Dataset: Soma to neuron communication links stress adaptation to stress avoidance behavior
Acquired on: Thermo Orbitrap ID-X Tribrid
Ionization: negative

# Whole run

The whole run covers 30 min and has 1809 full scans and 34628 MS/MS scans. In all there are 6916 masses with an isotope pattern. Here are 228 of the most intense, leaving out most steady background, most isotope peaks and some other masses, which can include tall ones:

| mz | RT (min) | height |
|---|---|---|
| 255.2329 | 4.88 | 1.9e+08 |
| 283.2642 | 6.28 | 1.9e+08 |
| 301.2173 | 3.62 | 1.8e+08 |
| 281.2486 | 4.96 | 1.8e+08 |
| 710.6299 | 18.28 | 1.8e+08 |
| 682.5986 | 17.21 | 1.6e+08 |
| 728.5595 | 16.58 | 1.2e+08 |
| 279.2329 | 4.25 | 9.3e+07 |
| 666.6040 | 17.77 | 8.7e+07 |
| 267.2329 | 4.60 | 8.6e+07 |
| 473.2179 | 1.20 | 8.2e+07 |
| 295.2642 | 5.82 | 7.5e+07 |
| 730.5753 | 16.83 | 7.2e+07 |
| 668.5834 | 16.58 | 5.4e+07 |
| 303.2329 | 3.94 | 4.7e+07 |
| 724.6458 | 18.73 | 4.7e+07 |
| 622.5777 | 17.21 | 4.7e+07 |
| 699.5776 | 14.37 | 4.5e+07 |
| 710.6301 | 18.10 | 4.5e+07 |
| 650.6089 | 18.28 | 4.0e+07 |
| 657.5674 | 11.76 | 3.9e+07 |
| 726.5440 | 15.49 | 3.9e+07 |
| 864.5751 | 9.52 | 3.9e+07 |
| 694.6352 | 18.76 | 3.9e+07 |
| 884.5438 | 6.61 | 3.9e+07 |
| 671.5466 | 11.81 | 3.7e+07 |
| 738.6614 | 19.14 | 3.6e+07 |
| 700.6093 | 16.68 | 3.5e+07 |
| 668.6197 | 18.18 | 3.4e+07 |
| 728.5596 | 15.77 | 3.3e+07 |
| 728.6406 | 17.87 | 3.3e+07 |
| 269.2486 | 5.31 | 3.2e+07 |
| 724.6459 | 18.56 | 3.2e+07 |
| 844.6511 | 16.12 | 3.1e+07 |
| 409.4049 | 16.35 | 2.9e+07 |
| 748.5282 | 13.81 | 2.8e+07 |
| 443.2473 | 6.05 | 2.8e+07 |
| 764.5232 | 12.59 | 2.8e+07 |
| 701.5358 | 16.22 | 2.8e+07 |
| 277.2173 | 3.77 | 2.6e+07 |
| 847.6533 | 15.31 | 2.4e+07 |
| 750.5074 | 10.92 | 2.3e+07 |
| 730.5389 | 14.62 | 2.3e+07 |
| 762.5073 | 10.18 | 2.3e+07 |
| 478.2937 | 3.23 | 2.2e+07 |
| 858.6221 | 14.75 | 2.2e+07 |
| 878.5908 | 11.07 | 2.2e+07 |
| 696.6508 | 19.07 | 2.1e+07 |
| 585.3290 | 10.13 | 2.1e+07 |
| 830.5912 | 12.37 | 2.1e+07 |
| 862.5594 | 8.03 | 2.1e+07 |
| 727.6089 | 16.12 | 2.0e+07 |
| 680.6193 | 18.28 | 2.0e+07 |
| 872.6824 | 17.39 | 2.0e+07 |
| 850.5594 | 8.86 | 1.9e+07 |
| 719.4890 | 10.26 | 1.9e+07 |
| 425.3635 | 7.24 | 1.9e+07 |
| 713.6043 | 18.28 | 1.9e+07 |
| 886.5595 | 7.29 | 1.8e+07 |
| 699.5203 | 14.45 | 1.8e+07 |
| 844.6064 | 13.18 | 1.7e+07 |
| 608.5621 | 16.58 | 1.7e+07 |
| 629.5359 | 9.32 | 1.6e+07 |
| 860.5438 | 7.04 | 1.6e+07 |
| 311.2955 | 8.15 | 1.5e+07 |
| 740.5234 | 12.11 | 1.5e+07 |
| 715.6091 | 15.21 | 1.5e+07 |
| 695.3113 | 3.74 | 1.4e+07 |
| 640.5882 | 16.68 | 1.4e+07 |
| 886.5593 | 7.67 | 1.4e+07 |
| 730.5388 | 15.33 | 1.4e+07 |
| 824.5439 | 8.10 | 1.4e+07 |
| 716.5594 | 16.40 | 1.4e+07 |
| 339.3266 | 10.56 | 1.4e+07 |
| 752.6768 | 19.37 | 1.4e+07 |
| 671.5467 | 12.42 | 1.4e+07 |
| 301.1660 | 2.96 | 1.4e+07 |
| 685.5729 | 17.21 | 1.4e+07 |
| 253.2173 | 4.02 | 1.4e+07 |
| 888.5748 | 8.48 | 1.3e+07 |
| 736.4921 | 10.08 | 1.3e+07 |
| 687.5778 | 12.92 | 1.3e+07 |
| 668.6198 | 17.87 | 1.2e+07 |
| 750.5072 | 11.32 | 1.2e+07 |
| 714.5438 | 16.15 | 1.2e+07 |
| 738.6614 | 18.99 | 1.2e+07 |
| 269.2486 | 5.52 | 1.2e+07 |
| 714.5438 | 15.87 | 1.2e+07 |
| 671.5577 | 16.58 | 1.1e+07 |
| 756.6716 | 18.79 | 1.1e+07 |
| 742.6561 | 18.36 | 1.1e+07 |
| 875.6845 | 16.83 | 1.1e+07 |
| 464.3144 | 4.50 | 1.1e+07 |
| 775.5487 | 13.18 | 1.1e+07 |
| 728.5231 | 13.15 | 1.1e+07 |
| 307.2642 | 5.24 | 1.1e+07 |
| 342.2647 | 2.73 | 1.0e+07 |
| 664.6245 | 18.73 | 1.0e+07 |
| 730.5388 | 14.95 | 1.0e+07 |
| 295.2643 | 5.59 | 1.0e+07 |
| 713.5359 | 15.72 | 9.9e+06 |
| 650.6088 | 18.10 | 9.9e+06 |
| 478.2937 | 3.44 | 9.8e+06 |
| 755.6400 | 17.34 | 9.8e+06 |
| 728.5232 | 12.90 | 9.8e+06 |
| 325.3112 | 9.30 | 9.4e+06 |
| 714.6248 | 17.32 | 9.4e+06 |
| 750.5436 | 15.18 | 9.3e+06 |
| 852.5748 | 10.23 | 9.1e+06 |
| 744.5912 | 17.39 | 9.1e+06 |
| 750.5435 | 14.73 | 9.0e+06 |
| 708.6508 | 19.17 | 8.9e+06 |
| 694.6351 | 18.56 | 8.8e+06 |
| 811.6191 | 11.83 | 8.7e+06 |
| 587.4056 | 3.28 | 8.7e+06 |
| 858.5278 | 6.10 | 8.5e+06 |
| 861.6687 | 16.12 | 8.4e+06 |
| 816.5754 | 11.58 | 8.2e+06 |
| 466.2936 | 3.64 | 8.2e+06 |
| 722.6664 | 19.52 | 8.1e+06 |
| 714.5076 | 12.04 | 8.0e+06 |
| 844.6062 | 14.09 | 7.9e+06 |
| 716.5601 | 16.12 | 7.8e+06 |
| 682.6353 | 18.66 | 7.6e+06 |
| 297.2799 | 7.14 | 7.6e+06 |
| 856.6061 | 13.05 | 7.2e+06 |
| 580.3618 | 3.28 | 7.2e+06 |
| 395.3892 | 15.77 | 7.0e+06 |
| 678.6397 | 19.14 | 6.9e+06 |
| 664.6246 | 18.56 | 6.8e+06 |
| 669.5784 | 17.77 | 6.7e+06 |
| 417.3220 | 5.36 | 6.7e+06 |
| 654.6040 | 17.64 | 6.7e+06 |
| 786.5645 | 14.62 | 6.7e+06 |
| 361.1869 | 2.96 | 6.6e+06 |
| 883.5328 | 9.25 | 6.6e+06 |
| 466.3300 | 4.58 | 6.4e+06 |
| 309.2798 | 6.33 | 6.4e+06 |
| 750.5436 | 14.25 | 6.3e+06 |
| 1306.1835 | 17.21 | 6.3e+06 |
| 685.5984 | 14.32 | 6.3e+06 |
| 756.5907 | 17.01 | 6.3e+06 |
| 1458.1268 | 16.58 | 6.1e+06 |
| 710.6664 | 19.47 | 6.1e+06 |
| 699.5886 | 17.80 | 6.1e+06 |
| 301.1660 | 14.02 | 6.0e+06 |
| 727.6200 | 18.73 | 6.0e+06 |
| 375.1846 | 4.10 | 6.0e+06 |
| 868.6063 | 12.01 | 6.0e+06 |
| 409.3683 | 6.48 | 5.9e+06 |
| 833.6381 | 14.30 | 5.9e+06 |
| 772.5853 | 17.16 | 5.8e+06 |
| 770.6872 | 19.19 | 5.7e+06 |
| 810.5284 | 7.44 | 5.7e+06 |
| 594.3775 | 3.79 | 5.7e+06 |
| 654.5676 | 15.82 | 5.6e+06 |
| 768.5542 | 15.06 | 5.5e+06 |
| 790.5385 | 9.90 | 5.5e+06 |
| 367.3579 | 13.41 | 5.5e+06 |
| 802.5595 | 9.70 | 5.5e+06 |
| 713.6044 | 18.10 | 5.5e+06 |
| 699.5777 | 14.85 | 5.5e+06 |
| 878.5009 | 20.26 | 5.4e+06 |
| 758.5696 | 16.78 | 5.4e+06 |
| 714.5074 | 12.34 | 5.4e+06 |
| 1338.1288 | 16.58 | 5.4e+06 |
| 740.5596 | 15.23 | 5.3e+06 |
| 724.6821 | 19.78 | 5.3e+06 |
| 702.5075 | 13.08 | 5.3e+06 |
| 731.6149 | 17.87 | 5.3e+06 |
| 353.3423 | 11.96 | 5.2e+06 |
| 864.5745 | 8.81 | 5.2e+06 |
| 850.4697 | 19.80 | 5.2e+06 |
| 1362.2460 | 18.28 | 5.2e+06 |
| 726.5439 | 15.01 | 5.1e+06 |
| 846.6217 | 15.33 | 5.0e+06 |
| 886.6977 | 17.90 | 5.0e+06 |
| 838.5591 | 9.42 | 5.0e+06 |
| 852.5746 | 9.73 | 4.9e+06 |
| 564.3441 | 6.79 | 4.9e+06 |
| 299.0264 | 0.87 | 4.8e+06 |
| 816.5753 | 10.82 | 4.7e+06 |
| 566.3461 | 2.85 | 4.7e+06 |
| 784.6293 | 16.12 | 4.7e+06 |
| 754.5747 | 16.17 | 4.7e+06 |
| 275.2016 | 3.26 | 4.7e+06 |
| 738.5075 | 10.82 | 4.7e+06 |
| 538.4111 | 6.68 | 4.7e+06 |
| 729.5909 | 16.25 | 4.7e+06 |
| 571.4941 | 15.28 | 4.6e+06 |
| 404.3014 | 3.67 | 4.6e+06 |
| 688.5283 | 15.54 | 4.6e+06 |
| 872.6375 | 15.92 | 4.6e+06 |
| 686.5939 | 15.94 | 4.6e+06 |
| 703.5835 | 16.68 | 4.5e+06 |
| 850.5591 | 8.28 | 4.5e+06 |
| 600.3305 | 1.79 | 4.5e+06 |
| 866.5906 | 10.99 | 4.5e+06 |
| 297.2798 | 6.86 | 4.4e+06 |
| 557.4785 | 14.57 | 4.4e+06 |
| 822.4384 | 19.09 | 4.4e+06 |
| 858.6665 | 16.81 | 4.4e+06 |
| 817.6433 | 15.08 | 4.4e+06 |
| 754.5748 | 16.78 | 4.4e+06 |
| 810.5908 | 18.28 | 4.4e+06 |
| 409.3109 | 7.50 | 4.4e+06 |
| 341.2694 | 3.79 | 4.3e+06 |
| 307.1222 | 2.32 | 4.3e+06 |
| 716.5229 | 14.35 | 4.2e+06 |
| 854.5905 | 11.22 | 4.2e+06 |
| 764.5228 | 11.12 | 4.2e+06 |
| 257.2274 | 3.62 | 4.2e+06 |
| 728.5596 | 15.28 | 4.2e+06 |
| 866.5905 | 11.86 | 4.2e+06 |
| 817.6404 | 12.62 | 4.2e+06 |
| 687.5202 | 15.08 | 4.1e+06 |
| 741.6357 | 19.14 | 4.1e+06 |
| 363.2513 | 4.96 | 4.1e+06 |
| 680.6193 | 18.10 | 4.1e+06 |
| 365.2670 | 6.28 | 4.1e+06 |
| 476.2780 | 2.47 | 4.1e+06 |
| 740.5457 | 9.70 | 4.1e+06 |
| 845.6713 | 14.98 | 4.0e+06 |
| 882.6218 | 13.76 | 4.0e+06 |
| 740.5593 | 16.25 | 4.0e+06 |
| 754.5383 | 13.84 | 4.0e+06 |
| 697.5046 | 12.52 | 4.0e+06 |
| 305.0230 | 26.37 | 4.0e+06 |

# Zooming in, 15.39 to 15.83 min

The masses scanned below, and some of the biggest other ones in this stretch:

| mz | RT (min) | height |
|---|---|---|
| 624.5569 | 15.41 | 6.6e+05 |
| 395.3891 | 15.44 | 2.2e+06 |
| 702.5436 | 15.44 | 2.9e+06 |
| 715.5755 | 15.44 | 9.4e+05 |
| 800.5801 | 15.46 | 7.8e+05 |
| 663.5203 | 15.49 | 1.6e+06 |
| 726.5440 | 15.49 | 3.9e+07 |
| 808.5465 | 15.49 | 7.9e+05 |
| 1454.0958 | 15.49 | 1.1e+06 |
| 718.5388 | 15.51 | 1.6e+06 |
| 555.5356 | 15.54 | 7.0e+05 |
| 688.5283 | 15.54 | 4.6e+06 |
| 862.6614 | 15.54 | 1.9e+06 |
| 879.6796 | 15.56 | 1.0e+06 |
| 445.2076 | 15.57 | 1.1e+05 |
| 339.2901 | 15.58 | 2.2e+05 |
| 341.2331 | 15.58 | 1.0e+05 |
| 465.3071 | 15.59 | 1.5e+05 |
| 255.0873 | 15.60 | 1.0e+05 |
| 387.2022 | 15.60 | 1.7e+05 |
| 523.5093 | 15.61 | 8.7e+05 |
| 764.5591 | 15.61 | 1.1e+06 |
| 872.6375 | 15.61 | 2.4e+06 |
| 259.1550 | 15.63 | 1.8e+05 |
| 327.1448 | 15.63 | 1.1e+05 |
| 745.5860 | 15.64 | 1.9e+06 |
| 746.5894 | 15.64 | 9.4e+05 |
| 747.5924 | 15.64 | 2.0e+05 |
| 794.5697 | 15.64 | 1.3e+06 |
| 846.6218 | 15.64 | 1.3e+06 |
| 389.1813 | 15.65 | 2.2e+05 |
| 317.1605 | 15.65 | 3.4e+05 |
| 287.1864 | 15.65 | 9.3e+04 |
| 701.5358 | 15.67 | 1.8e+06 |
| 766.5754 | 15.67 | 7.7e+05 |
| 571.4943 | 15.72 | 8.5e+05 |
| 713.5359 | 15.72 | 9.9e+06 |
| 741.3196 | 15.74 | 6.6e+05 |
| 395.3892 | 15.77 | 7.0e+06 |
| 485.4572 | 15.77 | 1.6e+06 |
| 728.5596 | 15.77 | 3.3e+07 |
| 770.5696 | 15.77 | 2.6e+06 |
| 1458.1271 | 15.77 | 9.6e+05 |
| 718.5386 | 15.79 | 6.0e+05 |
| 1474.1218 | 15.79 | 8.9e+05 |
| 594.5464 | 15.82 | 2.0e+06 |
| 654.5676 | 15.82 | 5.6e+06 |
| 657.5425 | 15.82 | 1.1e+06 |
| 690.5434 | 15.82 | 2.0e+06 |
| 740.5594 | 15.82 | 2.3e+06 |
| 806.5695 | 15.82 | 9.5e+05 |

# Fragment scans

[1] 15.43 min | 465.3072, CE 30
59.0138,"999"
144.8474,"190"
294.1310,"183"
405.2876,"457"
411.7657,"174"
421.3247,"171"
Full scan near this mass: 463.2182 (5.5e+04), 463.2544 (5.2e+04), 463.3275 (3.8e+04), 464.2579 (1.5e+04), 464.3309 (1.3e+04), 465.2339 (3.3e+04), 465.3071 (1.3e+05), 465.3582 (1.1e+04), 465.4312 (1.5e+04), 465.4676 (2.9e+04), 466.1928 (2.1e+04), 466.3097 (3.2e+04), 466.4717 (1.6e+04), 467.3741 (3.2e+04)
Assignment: Losses from the precursor: C2H4O2 to 405.2876. Formula: undetermined. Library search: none.

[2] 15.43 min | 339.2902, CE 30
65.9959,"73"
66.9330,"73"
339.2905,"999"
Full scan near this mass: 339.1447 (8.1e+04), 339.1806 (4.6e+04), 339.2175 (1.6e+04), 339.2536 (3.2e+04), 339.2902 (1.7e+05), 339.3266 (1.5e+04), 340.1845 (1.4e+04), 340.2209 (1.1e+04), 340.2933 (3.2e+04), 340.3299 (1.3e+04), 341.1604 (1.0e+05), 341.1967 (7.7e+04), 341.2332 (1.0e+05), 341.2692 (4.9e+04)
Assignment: Tentative composition C21H39O3-. A better scan would help confirm this. The spectrum may be mixed.

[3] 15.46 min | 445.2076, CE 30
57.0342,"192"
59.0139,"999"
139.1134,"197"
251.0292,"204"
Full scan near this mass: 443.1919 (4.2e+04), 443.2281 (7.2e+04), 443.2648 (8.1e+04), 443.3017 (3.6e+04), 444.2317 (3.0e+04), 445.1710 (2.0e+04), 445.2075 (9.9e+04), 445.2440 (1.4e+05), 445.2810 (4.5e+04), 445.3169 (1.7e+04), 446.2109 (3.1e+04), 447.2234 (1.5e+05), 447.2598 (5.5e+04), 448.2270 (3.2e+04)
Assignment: Tentative composition C21H33O10-. A better scan would help confirm this. The spectrum may be mixed.
Annotated peaks: 139.1134 C9H15O-; 59.0139 C2H3O2-; 57.0342 C3H5O-

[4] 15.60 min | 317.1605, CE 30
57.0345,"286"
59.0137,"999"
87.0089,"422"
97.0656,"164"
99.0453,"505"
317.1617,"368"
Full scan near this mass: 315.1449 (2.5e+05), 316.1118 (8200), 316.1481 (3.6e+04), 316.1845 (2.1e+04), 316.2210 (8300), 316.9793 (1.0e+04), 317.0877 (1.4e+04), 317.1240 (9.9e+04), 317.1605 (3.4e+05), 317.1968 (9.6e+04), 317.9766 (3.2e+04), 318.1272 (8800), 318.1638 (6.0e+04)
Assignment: Tentative composition C15H25O7-.
Annotated peaks: 317.1617 precursor; 99.0453 C5H7O2-; 97.0656 C6H9O-; 87.0089 C3H3O3-; 59.0137 C2H3O2-; 57.0345 C3H5O-

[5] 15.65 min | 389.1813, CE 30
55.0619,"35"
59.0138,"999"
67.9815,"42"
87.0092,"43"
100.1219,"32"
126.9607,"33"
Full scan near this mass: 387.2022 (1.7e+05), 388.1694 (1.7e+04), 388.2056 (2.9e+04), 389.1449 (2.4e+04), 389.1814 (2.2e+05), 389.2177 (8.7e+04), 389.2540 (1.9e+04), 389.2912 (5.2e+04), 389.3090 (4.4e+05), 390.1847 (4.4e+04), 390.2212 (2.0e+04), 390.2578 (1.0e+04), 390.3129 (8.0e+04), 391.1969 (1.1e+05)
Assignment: Composition C18H29O9-; not identified further.
Annotated peaks: 87.0092 C3H3O3-; 59.0138 C2H3O2-

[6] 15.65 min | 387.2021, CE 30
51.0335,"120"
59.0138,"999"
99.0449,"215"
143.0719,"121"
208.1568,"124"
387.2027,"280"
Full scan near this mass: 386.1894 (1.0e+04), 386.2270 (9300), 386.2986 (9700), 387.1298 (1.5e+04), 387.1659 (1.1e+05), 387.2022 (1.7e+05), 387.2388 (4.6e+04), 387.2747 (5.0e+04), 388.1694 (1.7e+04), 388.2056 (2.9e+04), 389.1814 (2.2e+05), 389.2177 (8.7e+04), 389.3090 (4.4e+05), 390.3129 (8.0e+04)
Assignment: Composition C19H31O8-; not identified further.
Annotated peaks: 387.2027 precursor; 143.0719 C7H11O3-; 99.0449 C5H7O2-; 59.0138 C2H3O2-

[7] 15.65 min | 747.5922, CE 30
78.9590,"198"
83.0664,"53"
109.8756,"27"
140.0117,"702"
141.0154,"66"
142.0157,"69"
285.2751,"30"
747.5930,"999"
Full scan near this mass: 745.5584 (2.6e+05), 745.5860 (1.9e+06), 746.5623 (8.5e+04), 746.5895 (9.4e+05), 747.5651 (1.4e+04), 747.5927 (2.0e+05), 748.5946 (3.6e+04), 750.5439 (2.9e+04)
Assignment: Likely the lipid PE-Cer 39:1;O3 (C41H83N2O7P, [M-H]-). The selected precursor is its M+2 isotope peak.

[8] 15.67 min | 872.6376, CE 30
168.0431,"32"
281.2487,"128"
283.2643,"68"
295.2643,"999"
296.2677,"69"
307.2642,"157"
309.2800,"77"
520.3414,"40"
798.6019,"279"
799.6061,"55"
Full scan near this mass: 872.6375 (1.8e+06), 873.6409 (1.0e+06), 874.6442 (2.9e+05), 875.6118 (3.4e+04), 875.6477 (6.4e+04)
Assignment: Fragments are those of a phosphatidylcholine. Mass fits PC 19:1_19:1, C46H88NO8P, as [M+CH3COO]-.
Annotated peaks: 798.6019 C45H85NO8P-; 520.3414 C26H51NO7P-; 309.2800 C20H37O2-; 307.2642 C20H35O2-; 295.2643 C19H35O2-; 283.2643 C18H35O2-; 281.2487 C18H33O2-

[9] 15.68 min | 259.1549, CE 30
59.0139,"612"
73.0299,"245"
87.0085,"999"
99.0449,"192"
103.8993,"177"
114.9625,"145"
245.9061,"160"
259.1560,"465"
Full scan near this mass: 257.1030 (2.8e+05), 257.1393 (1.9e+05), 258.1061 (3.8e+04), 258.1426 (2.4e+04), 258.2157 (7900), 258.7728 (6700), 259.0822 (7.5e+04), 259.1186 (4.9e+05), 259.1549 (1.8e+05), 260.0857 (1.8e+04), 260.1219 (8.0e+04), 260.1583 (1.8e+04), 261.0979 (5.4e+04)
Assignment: Composition C13H23O5-; not identified further.
Annotated peaks: 259.1560 precursor; 99.0449 C5H7O2-; 87.0085 C3H3O3-; 73.0299 C3H5O2-; 59.0139 C2H3O2-

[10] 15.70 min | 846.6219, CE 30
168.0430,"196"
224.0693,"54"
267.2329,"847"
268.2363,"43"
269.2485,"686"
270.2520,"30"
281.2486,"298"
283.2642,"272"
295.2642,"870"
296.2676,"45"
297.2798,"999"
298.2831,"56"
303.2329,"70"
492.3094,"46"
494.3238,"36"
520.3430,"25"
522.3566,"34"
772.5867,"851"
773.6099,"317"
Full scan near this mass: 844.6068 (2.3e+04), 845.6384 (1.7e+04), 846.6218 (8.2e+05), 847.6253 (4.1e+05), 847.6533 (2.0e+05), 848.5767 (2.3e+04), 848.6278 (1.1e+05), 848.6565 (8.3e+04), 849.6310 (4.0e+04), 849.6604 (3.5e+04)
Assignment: [M+CH3COO]- of PC 36:1, C44H86NO8P (rule-based lipid annotation).
Annotated peaks: 772.5867 C43H83NO8P-; 492.3094 C24H47NO7P-; 303.2329 C20H31O2-; 297.2798 C19H37O2-; 295.2642 C19H35O2-; 283.2642 C18H35O2-; 281.2486 C18H33O2-; 269.2485 C17H33O2-; 267.2329 C17H31O2-; 224.0693 C7H15NO5P-; 168.0430 C4H11NO4P-

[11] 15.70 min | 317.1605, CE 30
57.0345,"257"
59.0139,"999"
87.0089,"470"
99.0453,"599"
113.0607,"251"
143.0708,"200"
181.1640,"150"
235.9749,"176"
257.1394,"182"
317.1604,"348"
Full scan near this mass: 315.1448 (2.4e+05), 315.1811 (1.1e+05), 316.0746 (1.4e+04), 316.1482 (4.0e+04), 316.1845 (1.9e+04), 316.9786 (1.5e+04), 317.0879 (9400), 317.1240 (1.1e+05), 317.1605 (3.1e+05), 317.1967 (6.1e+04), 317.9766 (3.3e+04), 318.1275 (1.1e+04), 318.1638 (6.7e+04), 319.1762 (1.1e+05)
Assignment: Composition C15H25O7-; not identified further.
Annotated peaks: 317.1604 precursor; 257.1394 C13H21O5-; 143.0708 C7H11O3-; 113.0607 C6H9O2-; 99.0453 C5H7O2-; 87.0089 C3H3O3-; 59.0139 C2H3O2-; 57.0345 C3H5O-

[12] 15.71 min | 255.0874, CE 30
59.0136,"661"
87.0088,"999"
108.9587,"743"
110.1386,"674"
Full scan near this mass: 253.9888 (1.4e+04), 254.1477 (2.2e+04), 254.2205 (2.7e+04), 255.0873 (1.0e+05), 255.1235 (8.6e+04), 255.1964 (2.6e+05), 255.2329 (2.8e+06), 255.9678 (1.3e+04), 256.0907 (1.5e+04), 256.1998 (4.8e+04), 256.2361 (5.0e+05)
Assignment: Composition C12H15O6-; not identified further.
Annotated peaks: 87.0088 C3H3O3-; 59.0136 C2H3O2-

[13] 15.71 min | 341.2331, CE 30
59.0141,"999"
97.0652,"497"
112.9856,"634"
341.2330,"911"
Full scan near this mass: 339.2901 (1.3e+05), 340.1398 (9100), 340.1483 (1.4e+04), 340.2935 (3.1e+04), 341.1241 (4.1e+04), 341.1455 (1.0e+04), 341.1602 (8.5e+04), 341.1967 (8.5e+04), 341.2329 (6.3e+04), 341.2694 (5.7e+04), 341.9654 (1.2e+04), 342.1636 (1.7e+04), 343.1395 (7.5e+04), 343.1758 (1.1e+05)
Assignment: Composition C19H33O5-; not identified further.
Annotated peaks: 341.2330 precursor; 97.0652 C6H9O-; 59.0141 C2H3O2-

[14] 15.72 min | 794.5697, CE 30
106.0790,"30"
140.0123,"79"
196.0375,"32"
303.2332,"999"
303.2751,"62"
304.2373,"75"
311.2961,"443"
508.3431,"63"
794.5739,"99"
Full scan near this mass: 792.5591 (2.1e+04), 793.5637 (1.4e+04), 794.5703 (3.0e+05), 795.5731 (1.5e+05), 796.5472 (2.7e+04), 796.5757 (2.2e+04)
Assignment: Fragments are those of a phosphatidylethanolamine. Mass fits PE 20:0_20:4, C45H82NO8P, as [M-H]-.
Annotated peaks: 794.5739 precursor; 311.2961 C20H39O2-; 303.2332 C20H31O2-; 140.0123 C2H7NO4P-

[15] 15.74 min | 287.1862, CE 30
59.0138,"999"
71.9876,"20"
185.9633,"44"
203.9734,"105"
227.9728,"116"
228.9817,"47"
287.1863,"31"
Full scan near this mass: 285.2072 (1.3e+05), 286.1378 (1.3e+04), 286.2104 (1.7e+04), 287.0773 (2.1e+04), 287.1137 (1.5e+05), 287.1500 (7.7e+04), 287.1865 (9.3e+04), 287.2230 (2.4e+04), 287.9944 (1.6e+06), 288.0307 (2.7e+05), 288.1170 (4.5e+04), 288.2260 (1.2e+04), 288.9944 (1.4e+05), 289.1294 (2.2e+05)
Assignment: Composition C15H27O5-; not identified further. This ion alone may not settle the call.
Annotated peaks: 287.1863 precursor; 59.0138 C2H3O2-

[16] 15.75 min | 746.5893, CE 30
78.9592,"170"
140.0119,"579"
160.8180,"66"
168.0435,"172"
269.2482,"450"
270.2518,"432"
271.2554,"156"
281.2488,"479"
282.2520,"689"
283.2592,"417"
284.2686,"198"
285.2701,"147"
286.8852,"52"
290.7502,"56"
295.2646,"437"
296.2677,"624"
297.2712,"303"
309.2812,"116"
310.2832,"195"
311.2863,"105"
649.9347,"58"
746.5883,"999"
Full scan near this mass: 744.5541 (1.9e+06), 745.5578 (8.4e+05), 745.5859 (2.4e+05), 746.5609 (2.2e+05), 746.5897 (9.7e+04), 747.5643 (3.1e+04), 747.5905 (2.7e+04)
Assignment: Composition C41H82N2O7P-; not identified further. The selected precursor is its M+1 isotope peak. The spectrum may be mixed.

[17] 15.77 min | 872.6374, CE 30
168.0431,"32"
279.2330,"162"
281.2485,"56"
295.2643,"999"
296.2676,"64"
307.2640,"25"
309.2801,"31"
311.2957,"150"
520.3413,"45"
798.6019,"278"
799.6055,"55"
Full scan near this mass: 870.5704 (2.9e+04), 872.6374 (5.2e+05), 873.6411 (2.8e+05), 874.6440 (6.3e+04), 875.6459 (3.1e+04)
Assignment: [M+CH3COO]- of PC 19:1_19:1, C46H88NO8P (rule-based lipid annotation).
Annotated peaks: 798.6019 C45H85NO8P-; 520.3413 C26H51NO7P-; 311.2957 C20H39O2-; 295.2643 C19H35O2-; 281.2485 C18H33O2-; 279.2330 C18H31O2-

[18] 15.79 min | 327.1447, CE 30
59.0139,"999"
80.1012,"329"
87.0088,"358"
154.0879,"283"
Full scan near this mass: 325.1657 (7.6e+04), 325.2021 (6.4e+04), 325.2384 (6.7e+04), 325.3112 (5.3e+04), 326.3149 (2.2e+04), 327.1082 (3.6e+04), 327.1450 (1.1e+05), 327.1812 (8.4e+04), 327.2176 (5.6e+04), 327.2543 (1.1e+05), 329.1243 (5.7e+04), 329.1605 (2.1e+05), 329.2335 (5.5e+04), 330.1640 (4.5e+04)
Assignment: Composition C16H23O7-; not identified further.
Annotated peaks: 87.0088 C3H3O3-; 59.0139 C2H3O2-

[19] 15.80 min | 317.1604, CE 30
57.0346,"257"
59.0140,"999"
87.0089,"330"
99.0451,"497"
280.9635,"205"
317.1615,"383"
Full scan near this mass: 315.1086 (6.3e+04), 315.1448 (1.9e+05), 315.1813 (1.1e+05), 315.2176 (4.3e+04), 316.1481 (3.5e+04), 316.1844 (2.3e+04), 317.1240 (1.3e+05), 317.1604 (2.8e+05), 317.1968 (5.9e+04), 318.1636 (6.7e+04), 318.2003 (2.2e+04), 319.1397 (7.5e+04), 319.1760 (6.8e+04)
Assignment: Composition C15H25O7-; not identified further.
Annotated peaks: 317.1615 precursor; 99.0451 C5H7O2-; 87.0089 C3H3O3-; 59.0140 C2H3O2-; 57.0346 C3H5O-

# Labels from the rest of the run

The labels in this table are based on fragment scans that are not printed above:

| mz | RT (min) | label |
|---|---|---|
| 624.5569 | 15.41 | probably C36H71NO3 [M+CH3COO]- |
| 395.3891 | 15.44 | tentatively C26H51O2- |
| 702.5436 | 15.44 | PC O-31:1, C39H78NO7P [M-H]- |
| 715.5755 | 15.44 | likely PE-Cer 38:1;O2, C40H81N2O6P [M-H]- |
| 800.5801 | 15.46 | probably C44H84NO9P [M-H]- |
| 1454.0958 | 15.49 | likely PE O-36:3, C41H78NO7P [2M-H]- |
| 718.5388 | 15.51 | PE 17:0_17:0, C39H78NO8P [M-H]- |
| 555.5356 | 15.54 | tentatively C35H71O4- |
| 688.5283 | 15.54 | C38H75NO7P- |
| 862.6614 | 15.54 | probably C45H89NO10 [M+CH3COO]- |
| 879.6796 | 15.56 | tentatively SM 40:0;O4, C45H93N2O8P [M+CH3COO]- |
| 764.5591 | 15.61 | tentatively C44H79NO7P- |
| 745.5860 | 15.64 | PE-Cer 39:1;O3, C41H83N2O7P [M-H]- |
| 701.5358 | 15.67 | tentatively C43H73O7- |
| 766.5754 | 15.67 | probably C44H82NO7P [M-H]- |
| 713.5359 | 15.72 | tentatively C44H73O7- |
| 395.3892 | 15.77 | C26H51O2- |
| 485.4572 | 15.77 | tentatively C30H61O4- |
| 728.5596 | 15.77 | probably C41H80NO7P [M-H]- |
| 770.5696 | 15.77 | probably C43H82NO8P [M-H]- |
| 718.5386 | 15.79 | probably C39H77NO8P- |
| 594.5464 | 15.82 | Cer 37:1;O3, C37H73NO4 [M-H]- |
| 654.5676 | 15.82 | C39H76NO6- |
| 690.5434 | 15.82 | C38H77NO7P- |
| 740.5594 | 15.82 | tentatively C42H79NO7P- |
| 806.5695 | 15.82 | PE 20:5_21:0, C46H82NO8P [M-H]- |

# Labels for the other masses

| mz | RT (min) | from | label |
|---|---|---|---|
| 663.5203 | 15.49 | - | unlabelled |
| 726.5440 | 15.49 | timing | probably [M-H]- of the molecule that gives 1454.0958 (likely PE O-36:3) |
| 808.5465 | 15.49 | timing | probably [M-H+CH3COONa]- of the molecule that gives 1454.0958 (likely PE O-36:3) |
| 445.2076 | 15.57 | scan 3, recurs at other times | tentatively C21H33O10- (the spectrum may be mixed) (perhaps background, or a peak's tail) |
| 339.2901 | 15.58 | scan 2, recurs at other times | tentatively C21H39O3- (the spectrum may be mixed) (perhaps background, or a peak's tail) |
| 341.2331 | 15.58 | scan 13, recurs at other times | C19H33O5- (perhaps background, or a peak's tail) |
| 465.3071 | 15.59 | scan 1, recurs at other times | unlabelled (perhaps background, or a peak's tail) |
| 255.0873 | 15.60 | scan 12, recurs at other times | C12H15O6- (perhaps background, or a peak's tail) |
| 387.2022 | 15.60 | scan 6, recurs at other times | C19H31O8- (perhaps background, or a peak's tail) |
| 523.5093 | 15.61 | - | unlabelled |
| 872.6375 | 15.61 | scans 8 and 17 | PC 19:1_19:1, C46H88NO8P [M+CH3COO]- |
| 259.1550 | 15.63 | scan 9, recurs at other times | C13H23O5- (perhaps background, or a peak's tail) |
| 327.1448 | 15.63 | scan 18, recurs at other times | C16H23O7- (perhaps background, or a peak's tail) |
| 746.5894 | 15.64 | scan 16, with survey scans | probably an isotope peak of 745.5860 |
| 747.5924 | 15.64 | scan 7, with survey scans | probably an isotope peak of 745.5860 |
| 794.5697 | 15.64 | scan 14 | PE 20:0_20:4, C45H82NO8P [M-H]- |
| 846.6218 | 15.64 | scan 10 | PC 36:1, C44H86NO8P [M+CH3COO]- |
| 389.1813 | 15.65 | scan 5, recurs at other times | C18H29O9- (perhaps background, or a peak's tail) |
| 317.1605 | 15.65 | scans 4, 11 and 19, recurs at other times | tentatively C15H25O7- (perhaps background, or a peak's tail) |
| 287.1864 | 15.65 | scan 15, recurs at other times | probably C15H27O5- (perhaps background, or a peak's tail) |
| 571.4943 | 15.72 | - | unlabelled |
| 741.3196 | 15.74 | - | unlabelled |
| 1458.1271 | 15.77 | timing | probably [2M-H]- of the molecule that gives 728.5596 (C41H80NO7P) |
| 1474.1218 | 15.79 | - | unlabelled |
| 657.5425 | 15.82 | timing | probably [M+NO3]- of the molecule that gives 594.5464 (Cer 37:1;O3) |

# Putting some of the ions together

- At 15.49 min, 3 masses probably come from one molecule, likely PE O-36:3 (C41H78NO7P): 1454.0958 [2M-H]-, 726.5440 [M-H]- and 808.5465 [M-H+CH3COONa]-.
- At 15.77 min, 2 masses probably come from one molecule, C41H80NO7P: 728.5596 [M-H]- and 1458.1271 [2M-H]-.
- At 15.82 min, 2 masses probably come from one molecule, Cer 37:1;O3 (C37H73NO4): 594.5464 [M-H]- and 657.5425 [M+NO3]-.